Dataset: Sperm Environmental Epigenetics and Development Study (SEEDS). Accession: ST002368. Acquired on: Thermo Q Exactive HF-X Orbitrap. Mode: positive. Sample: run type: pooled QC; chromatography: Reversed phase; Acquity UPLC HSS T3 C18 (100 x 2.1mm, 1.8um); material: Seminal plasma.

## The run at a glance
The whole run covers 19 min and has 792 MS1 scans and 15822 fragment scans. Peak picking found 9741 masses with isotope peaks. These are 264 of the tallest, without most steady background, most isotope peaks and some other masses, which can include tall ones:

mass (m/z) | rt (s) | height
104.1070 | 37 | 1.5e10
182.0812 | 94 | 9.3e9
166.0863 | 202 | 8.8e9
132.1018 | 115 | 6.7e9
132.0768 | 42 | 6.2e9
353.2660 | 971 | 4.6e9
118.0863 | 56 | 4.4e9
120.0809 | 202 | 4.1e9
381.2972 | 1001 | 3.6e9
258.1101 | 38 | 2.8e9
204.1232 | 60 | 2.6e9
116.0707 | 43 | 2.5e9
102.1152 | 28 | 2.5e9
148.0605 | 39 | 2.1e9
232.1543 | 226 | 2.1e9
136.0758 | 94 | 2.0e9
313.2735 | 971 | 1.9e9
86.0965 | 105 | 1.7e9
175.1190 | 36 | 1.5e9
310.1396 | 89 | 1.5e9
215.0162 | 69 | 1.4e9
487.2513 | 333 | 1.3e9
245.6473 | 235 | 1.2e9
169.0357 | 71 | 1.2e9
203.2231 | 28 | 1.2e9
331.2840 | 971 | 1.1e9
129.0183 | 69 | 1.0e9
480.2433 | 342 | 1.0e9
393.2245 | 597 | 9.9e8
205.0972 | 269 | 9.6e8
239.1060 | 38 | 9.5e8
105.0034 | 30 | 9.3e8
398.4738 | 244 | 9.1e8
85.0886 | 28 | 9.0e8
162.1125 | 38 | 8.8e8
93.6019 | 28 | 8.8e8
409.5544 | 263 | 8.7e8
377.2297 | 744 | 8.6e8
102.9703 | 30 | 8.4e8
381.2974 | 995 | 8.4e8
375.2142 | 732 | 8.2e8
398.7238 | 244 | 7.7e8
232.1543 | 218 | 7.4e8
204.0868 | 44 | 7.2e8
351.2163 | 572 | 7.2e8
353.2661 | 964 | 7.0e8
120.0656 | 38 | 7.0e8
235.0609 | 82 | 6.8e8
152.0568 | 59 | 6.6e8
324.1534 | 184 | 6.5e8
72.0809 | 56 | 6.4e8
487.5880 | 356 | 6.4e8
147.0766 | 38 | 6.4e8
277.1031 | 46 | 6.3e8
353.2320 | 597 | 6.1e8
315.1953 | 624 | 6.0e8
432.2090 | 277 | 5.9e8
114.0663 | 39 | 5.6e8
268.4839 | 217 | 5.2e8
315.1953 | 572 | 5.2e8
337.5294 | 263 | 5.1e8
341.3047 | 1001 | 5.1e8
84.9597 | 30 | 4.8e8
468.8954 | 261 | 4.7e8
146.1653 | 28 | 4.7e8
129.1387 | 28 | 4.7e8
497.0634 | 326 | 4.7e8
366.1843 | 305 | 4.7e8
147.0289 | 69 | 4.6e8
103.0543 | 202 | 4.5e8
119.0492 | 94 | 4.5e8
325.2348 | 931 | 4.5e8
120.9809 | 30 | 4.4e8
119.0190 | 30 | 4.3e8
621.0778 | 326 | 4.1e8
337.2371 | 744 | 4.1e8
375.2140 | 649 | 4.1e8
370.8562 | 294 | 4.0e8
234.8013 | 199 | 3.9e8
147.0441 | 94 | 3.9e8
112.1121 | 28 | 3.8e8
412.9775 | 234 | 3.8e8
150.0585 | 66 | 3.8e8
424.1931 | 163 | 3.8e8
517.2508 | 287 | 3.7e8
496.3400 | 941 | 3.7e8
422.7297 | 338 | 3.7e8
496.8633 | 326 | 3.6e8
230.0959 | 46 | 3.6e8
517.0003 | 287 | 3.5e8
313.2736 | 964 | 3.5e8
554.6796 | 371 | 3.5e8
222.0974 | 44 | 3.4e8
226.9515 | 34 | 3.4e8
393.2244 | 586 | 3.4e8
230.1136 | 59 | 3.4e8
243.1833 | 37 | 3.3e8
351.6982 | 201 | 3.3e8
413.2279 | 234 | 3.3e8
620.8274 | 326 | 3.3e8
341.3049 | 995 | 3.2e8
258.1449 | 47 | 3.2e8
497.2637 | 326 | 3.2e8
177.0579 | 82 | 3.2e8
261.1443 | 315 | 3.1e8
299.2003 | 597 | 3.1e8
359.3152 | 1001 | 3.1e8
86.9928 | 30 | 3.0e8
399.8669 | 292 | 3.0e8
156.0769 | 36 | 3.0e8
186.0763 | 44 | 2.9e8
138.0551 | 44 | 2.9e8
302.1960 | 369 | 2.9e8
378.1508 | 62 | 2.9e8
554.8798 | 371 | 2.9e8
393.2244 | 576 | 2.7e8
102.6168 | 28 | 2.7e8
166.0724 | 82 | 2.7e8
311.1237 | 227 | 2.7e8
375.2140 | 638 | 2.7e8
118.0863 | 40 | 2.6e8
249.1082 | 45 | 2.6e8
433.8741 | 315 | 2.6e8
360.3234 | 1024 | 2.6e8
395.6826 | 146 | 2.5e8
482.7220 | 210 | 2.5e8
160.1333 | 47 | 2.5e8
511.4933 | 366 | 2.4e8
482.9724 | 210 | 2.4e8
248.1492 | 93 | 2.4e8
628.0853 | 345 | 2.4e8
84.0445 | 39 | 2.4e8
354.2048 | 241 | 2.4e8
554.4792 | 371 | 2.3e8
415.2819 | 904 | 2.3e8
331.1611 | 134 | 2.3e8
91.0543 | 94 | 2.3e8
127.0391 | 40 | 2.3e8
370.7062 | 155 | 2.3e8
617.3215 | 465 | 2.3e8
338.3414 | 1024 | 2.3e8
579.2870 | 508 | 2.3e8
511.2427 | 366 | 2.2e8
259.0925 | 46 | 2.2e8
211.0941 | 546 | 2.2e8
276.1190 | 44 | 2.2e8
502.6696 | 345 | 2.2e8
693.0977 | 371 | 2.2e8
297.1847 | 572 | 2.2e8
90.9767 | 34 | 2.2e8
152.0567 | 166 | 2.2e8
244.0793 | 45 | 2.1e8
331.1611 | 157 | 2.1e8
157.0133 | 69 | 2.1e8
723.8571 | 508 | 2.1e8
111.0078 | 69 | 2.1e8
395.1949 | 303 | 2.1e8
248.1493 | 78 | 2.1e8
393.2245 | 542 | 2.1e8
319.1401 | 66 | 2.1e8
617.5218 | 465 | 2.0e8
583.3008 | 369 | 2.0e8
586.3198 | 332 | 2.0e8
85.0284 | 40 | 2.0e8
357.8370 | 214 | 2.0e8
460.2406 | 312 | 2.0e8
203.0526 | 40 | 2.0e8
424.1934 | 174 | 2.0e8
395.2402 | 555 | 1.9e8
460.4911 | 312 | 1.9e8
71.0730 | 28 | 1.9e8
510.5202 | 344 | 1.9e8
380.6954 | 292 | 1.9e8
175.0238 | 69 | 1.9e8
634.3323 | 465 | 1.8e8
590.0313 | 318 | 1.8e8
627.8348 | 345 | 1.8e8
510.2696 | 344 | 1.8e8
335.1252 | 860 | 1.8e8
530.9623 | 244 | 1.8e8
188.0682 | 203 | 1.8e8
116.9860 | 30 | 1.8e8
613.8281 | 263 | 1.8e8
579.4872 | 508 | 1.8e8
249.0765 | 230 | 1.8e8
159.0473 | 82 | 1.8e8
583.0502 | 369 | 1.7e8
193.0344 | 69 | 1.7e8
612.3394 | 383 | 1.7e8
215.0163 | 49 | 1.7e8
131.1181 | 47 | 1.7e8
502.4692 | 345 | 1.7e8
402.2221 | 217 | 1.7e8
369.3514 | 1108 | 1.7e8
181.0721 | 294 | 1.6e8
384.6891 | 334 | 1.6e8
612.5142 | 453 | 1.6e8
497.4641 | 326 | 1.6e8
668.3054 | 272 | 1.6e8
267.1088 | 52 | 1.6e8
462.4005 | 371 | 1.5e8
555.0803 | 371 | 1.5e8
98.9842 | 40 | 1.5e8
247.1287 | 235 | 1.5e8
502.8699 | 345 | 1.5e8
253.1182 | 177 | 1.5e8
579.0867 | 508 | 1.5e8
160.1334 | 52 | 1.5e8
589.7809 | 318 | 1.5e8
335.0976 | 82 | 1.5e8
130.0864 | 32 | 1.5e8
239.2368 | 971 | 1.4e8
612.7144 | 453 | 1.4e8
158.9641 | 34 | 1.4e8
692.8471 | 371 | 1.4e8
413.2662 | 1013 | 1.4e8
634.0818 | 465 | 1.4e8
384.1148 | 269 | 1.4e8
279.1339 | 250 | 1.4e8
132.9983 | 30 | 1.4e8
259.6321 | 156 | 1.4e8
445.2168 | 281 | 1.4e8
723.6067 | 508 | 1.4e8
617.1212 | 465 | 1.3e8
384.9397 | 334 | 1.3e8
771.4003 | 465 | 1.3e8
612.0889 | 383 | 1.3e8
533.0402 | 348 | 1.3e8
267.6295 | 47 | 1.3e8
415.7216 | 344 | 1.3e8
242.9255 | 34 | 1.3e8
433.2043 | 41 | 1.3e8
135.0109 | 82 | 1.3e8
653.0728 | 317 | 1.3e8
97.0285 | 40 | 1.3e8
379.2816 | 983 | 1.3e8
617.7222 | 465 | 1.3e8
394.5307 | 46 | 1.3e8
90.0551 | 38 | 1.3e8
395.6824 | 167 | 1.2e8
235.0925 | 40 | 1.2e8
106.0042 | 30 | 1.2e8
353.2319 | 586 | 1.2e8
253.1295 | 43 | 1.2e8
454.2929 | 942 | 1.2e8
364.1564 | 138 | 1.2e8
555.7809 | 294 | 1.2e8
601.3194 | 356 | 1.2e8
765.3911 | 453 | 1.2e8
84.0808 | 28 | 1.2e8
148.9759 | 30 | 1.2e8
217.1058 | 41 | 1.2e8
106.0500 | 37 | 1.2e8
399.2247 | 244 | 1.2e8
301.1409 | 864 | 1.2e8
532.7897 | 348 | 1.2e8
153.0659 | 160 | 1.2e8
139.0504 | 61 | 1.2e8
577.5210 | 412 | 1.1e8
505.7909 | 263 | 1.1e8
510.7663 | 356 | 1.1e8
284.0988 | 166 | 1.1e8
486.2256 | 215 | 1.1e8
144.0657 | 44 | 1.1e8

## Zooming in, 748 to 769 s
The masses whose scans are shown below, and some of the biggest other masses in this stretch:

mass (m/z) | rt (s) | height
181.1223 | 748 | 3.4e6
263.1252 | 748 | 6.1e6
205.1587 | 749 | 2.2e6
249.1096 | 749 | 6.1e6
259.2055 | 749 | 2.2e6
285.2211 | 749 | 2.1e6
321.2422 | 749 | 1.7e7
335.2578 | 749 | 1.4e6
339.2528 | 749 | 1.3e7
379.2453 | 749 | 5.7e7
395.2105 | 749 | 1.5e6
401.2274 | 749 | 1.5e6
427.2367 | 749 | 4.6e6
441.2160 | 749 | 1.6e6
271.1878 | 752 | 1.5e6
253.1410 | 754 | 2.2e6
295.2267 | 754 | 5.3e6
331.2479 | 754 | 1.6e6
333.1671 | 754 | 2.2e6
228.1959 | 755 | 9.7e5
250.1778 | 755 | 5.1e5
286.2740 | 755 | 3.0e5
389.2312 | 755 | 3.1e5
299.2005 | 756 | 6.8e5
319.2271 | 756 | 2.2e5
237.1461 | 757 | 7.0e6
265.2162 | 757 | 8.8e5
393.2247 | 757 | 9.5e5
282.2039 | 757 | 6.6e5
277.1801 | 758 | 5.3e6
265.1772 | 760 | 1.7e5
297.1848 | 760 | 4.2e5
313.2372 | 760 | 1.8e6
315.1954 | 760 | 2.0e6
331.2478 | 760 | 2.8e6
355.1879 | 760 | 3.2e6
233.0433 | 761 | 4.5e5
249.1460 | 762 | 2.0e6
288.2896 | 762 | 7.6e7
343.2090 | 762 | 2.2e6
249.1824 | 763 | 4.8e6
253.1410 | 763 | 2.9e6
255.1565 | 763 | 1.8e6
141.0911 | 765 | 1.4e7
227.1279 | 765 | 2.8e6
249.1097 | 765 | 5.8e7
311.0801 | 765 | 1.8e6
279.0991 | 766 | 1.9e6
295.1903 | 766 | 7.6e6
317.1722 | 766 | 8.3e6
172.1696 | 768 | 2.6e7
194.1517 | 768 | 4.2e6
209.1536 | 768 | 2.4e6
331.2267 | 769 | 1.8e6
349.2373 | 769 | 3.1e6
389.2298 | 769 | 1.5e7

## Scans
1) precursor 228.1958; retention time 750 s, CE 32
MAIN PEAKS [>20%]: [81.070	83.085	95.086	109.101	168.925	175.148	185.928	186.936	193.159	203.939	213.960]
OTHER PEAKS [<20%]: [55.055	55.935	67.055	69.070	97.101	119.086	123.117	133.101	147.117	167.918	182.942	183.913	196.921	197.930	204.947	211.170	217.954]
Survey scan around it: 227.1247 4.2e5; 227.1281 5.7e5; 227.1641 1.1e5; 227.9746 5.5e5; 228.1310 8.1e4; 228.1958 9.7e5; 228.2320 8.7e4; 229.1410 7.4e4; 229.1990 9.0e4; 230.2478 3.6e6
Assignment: Ion formula C13H26NO2+; adduct and structure open. Much of the strong signal is not assigned to this ion.

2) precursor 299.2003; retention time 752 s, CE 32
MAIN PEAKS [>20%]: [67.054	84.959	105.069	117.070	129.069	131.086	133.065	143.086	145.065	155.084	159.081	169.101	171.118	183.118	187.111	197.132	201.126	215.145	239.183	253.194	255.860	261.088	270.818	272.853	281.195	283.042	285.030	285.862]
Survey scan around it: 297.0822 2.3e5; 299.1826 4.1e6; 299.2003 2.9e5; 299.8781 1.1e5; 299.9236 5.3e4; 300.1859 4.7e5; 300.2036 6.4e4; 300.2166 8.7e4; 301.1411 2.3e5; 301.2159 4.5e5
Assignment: Ion formula C20H27O2+; adduct and structure open. This scan alone may not settle the call. The spectrum may be mixed.

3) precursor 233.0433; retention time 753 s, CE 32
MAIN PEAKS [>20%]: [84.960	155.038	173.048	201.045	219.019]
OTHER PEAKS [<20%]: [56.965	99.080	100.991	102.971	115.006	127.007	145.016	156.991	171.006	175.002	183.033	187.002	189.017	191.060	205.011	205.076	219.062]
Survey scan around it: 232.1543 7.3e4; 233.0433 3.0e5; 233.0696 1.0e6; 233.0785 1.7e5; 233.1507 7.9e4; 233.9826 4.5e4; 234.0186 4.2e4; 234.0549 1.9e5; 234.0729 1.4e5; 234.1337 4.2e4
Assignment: No confident formula. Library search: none. The spectrum may be mixed.

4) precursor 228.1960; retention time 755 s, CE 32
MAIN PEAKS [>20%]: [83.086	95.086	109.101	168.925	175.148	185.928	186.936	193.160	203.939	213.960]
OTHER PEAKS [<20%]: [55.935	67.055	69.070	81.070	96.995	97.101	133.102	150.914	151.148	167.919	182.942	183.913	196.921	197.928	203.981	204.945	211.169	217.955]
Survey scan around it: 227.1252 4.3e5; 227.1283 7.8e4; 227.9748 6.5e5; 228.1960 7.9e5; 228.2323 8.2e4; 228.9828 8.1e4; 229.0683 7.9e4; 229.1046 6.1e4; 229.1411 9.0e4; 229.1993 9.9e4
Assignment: Best ion formula, uncertain: C13H26NO2+. The call may need more than this one scan. Much of the strong signal is not assigned to this ion.

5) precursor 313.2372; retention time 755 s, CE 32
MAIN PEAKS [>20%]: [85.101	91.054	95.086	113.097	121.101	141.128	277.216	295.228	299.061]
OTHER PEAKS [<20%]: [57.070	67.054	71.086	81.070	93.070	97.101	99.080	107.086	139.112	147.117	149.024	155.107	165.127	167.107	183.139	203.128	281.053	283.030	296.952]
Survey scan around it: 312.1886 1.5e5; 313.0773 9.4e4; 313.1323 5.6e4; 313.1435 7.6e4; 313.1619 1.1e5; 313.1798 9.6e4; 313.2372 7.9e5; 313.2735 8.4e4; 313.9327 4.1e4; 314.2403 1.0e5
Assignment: Precursor loses H2O to 295.228, 2 H2O to 277.216. Low-mass fragments fit 155.107 C9H15O2+, 141.128 C9H17O+, 139.112 C9H15O+, 121.101 C9H13+, 113.097 C7H13O+, 107.086 C8H11+, 97.101 C7H13+, 95.086 C7H11+, 93.070 C7H9+, 91.054 C7H7+, 85.101 C6H13+, 81.070 C6H9+, 71.086 C5H11+, 67.054 C5H7+, 57.070 C4H9+. No confident formula. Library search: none.

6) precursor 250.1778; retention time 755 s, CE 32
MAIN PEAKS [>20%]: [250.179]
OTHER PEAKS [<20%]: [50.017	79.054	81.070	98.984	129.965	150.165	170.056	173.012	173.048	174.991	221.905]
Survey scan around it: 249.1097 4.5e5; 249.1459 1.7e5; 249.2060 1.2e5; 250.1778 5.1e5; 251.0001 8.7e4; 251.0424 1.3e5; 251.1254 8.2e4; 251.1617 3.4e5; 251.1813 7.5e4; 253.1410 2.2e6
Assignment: Ion formula C13H25NNaO2+; adduct and structure open. This ion alone may not settle the call.

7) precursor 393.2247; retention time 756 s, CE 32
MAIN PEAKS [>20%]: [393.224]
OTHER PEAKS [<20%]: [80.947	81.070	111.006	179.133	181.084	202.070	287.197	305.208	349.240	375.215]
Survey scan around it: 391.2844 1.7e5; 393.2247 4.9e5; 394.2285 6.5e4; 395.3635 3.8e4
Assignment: Likely formula C20H34O6 ([M+Na]+, ion C20H34NaO6+).
Structure candidates for C20H34O6 [M+Na]+, most likely first:
CC1CCCC2(C)OC2CCOC(=O)CC(O)C(C)(C)C(=O)C(C)C1O 0.19
Platenolide II, CCC1CC(C)C(O)C=CC=CCC(C)OC(=O)CC(O)C(OC)C1O 0.15
CC1CC2OC2(C)CCCC(C)C(O)CC(=O)C(C)(C)C(O)CC(=O)O1 0.09
something else 0.57
Peak assignments:
81.070 = C6H9+
111.006 = C3H4NaO3+
181.084 = C8H14NaO3+
287.197 = C17H28NaO2+
305.208 = C17H30NaO3+ (C3H4O3 lost)
375.215 = C20H32NaO5+ (H2O lost)
393.224 = C20H34NaO6+ (precursor)

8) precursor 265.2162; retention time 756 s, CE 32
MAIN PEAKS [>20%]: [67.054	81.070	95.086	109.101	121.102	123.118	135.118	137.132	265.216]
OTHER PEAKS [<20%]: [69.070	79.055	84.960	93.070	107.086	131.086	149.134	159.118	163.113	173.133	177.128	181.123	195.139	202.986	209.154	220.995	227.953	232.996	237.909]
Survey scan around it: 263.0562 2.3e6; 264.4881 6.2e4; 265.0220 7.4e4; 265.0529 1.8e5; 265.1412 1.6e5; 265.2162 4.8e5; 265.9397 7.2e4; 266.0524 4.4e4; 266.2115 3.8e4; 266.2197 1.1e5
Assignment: Ion formula C17H29O2+; adduct and structure open. Likely class: Fatty Acyls.
Peak assignments:
67.054 = C5H7+
69.070 = C5H9+
79.055 = C6H7+
81.070 = C6H9+
93.070 = C7H9+
95.086 = C7H11+
107.086 = C8H11+
109.101 = C8H13+
121.102 = C9H13+
123.118 = C9H15+
131.086 = C10H11+
135.118 = C10H15+
137.132 = C10H17+
177.128 = C12H17O+ (C5H12O lost)
181.123 = C11H17O2+ (C6H12 lost)
209.154 = C13H21O2+ (C4H8 lost)
265.216 = C17H29O2+ (precursor)

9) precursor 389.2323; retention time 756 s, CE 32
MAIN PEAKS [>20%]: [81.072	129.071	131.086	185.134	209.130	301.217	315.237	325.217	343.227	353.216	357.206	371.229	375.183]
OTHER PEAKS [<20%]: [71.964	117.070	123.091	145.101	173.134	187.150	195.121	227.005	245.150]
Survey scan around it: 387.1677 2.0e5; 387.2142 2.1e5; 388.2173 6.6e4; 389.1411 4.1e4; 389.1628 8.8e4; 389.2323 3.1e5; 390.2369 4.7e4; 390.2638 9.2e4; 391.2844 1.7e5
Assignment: Best ion formula, uncertain: C23H33O5+. This scan alone may not settle the call.
Peak assignments:
117.070 = C9H9+
129.071 = C10H9+
131.086 = C10H11+
145.101 = C11H13+
301.217 = C20H29O2+ (C3H4O3 lost)
325.217 = C22H29O2+ (CH2O2 + H2O lost)
343.227 = C22H31O3+ (CH2O2 lost)
357.206 = C22H29O4+ (CH4O lost)

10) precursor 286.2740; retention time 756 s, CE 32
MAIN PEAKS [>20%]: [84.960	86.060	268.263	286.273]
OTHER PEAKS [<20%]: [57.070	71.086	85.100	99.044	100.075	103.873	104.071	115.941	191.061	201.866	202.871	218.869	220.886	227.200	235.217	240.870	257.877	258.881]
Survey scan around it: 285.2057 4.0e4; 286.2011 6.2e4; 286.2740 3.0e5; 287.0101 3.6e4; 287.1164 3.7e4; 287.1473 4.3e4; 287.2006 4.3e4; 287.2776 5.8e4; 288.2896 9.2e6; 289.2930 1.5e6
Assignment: Likely formula C17H35NO2 ([M+H]+, ion C17H36NO2+).
Peak assignments:
57.070 = C4H9+
71.086 = C5H11+
86.060 = C4H8NO+
99.044 = C5H7O2+
100.075 = C5H10NO+
104.071 = C4H10NO2+
227.200 = C14H27O2+ (C3H9N lost)
268.263 = C17H34NO+ (H2O lost)
286.273 = C17H36NO2+ (precursor)

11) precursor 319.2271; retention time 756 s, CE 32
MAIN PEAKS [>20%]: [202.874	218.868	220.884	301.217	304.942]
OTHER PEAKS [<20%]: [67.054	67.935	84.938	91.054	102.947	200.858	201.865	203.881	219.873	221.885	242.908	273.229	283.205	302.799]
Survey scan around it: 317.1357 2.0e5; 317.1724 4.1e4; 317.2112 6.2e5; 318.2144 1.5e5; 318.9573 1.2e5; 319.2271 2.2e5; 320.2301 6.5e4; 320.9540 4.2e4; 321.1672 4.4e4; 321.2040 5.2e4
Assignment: Precursor loses H2O to 301.217. Low-mass fragments fit 91.054 C7H7+, 67.054 C5H7+. No confident formula. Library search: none.

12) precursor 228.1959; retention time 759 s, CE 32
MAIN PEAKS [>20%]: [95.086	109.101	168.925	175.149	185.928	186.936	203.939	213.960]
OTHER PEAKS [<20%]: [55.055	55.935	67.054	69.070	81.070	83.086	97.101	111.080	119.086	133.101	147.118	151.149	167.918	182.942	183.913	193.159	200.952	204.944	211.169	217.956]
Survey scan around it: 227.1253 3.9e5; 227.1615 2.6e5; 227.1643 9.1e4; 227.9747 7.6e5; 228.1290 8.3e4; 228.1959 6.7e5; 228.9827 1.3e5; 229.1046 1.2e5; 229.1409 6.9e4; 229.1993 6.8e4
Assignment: Ion formula C13H26NO2+; adduct and structure open. Much of the strong signal is not assigned to this ion. The spectrum may be mixed.

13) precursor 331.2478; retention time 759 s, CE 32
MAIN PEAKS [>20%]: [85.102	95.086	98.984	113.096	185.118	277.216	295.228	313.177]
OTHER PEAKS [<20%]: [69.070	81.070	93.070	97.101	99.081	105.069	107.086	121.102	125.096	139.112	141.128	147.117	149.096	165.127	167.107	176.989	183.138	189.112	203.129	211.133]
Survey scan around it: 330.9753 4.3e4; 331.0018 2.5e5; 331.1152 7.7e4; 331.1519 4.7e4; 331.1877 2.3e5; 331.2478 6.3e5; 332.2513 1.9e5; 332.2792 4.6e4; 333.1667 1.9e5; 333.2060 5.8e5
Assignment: Likely formula C18H34O5 ([M+H]+, ion C18H35O5+). The spectrum may be mixed.
Peak assignments:
69.070 = C5H9+
81.070 = C6H9+
85.102 = C6H13+
93.070 = C7H9+
95.086 = C7H11+
97.101 = C7H13+
99.081 = C6H11O+
105.069 = C8H9+
107.086 = C8H11+
113.096 = C7H13O+
125.096 = C8H13O+
139.112 = C9H15O+
141.128 = C9H17O+
147.117 = C11H15+
149.096 = C10H13O+
165.127 = C11H17O+
167.107 = C10H15O2+
183.138 = C11H19O2+
185.118 = C10H17O3+
189.112 = C9H17O4+
203.129 = C10H19O4+
277.216 = C18H29O2+ (3 H2O lost)
295.228 = C18H31O3+ (2 H2O lost)

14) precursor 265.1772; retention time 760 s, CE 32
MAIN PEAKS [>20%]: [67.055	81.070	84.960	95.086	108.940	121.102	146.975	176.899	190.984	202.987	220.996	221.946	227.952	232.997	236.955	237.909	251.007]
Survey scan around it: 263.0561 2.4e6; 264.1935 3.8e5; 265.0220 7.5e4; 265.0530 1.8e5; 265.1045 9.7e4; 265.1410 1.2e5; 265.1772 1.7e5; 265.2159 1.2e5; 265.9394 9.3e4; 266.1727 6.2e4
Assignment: Ion formula C14H26NaO3+; adduct and structure open. This ion alone may not settle the call. Much of the strong signal is not assigned to this ion. The spectrum may be mixed.

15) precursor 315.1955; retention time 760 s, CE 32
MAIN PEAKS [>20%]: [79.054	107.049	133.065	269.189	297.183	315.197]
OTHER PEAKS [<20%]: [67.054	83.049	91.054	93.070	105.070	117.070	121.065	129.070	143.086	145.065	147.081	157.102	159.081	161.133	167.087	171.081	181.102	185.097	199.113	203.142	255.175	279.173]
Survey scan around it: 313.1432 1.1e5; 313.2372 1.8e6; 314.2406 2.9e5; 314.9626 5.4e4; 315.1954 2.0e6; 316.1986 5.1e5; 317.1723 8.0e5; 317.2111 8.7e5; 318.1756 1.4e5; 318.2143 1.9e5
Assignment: Ion formula C20H27O3+; adduct and structure open. May be an in-source fragment.
Peak assignments:
67.054 = C5H7+
79.054 = C6H7+
83.049 = C5H7O+
91.054 = C7H7+
93.070 = C7H9+
105.070 = C8H9+
107.049 = C7H7O+
117.070 = C9H9+
121.065 = C8H9O+
129.070 = C10H9+
133.065 = C9H9O+
143.086 = C11H11+
145.065 = C10H9O+
147.081 = C10H11O+
157.102 = C12H13+
159.081 = C11H11O+
161.133 = C12H17+
167.087 = C13H11+
171.081 = C12H11O+
181.102 = C14H13+
185.097 = C13H13O+
255.175 = C18H23O+ (C2H4O2 lost)
269.189 = C19H25O+ (CH2O2 lost)
315.197 = C20H27O3+ (precursor)

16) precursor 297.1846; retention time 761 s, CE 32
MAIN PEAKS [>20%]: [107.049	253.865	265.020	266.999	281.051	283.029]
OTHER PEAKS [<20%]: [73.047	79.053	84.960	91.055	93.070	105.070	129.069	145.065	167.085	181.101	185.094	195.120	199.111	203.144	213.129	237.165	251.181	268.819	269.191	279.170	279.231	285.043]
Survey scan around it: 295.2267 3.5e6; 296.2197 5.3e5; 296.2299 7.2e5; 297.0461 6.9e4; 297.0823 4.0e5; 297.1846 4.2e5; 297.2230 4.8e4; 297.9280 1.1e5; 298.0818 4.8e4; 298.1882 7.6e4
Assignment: Low-mass fragments fit 105.070 C8H9+, 93.070 C7H9+. No confident formula. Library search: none. The spectrum may be mixed.

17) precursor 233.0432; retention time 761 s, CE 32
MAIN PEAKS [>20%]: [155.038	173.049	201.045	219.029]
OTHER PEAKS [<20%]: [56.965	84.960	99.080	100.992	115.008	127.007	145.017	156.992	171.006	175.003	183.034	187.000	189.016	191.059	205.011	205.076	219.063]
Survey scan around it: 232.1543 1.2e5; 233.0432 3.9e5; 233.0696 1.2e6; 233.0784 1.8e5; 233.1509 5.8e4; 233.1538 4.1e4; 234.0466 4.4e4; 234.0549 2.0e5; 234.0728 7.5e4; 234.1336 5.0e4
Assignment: No confident formula. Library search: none. The spectrum may be mixed.

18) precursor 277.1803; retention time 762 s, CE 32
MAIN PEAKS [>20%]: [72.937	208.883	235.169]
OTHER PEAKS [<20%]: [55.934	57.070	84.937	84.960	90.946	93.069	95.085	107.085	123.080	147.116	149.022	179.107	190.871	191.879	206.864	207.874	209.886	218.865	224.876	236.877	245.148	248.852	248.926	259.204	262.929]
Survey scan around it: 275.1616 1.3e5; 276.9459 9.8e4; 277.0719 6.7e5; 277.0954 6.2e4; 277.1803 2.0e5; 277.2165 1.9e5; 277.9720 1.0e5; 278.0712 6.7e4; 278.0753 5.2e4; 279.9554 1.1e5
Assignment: Precursor loses C2H2O to 235.169. Low-mass fragments fit 57.070 C4H9+. No confident formula. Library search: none. The spectrum may be mixed.

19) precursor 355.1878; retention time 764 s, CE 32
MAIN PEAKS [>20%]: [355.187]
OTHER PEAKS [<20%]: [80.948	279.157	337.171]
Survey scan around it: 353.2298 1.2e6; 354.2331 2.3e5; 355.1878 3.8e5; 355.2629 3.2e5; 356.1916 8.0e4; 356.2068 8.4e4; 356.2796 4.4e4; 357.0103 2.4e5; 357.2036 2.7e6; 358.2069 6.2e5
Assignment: Best ion formula, uncertain: C20H28NaO4+.

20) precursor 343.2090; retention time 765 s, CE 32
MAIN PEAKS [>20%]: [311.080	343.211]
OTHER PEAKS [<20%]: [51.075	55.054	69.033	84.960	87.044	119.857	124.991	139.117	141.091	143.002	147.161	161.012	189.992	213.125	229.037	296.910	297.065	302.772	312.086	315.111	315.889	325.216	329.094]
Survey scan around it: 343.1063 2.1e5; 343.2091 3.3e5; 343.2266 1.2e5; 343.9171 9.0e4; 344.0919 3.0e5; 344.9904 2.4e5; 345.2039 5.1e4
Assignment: Low-mass fragments fit 141.091 C8H13O2+, 87.044 C4H7O2+, 69.033 C4H5O+, 55.054 C4H7+. No confident formula. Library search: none. The spectrum may be mixed.

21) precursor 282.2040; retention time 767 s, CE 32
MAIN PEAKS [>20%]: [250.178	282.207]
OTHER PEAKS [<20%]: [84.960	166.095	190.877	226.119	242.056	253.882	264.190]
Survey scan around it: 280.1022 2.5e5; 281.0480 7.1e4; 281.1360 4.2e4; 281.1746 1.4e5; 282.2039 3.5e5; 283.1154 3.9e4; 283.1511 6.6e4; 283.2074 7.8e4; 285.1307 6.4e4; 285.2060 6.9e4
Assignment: Precursor loses CH4O to 250.178. Formula candidates: C14H29NNaO3+, score 0.09. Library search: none.

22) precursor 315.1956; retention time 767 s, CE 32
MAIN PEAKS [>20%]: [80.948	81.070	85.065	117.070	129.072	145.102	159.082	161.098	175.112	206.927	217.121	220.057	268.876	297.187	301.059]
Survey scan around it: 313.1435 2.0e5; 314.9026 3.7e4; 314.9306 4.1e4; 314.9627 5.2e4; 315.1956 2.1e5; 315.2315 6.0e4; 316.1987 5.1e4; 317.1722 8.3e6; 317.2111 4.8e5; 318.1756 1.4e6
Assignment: Low-mass fragments fit 117.070 C9H9+, 85.065 C5H9O+, 81.070 C6H9+. No confident formula. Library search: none.

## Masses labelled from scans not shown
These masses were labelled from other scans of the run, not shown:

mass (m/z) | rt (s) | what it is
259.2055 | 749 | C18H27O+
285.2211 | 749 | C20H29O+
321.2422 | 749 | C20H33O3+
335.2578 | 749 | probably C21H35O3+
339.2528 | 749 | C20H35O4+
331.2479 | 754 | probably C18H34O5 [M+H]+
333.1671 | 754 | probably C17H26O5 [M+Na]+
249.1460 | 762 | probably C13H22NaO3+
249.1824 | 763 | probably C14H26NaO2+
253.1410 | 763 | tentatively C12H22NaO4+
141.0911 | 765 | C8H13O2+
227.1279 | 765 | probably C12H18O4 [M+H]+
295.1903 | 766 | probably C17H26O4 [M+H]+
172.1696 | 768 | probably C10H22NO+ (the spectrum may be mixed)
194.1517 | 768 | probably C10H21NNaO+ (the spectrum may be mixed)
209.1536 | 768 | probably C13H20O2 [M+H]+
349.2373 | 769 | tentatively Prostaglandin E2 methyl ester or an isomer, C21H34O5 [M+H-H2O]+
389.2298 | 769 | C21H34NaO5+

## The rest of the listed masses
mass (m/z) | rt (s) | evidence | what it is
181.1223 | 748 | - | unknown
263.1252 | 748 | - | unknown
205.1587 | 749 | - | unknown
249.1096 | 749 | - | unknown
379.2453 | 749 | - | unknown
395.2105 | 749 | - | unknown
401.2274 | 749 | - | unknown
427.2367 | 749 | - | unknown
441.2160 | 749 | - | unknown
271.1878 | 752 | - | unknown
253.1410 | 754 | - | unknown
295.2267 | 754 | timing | probably [M+H-2H2O]+ of the molecule that gives 331.2479 (C18H34O5)
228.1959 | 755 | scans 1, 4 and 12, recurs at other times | probably C13H26NO2+ (the spectrum may be mixed) (perhaps background, or a peak's tail)
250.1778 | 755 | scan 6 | probably C13H25NNaO2+
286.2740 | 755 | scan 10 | probably C17H35NO2 [M+H]+
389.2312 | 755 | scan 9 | tentatively C23H33O5+
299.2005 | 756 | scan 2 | probably C20H27O2+ (the spectrum may be mixed)
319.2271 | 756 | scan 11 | unknown
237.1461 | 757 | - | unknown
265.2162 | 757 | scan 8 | C17H29O2+
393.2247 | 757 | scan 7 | probably C20H34O6 [M+Na]+
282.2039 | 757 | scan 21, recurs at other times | unknown (perhaps background, or a peak's tail)
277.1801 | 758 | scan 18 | unknown
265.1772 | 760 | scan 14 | probably C14H26NaO3+ (the spectrum may be mixed)
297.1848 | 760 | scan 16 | unknown
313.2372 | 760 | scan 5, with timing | probably [M+H-H2O]+ of the molecule that gives 331.2478 (C18H34O5)
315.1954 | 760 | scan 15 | C20H27O3+
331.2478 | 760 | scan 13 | probably C18H34O5 [M+H]+ (the spectrum may be mixed)
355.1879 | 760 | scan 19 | tentatively C20H28NaO4+
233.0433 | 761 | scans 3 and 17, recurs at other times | unknown (perhaps background, or a peak's tail)
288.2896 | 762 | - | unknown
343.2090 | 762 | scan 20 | unknown
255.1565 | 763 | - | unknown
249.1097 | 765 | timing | probably [M+Na]+ of the molecule that gives 227.1279 (C12H18O4)
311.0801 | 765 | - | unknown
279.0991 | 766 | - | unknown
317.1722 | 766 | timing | probably [M+Na]+ of the molecule that gives 295.1903 (C17H26O4)
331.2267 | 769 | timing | probably [M+H-2H2O]+ of the molecule that gives 349.2373 (tentatively Prostaglandin E2 methyl ester or an isomer)

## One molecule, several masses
- At 754 s, 2 masses probably come from one molecule, C18H34O5: 331.2479 [M+H]+ and 295.2267 [M+H-2H2O]+.
- At 760 s, 2 masses probably come from one molecule, C18H34O5: 331.2478 [M+H]+ and 313.2372 [M+H-H2O]+.
- At 765 s, 2 masses probably come from one molecule, C12H18O4: 227.1279 [M+H]+ and 249.1097 [M+Na]+.
- At 766 s, 2 masses probably come from one molecule, C17H26O4: 295.1903 [M+H]+ and 317.1722 [M+Na]+.
- At 769 s, 2 masses probably come from one molecule, tentatively Prostaglandin E2 methyl ester or an isomer (C21H34O5): 349.2373 [M+H-H2O]+ and 331.2267 [M+H-2H2O]+.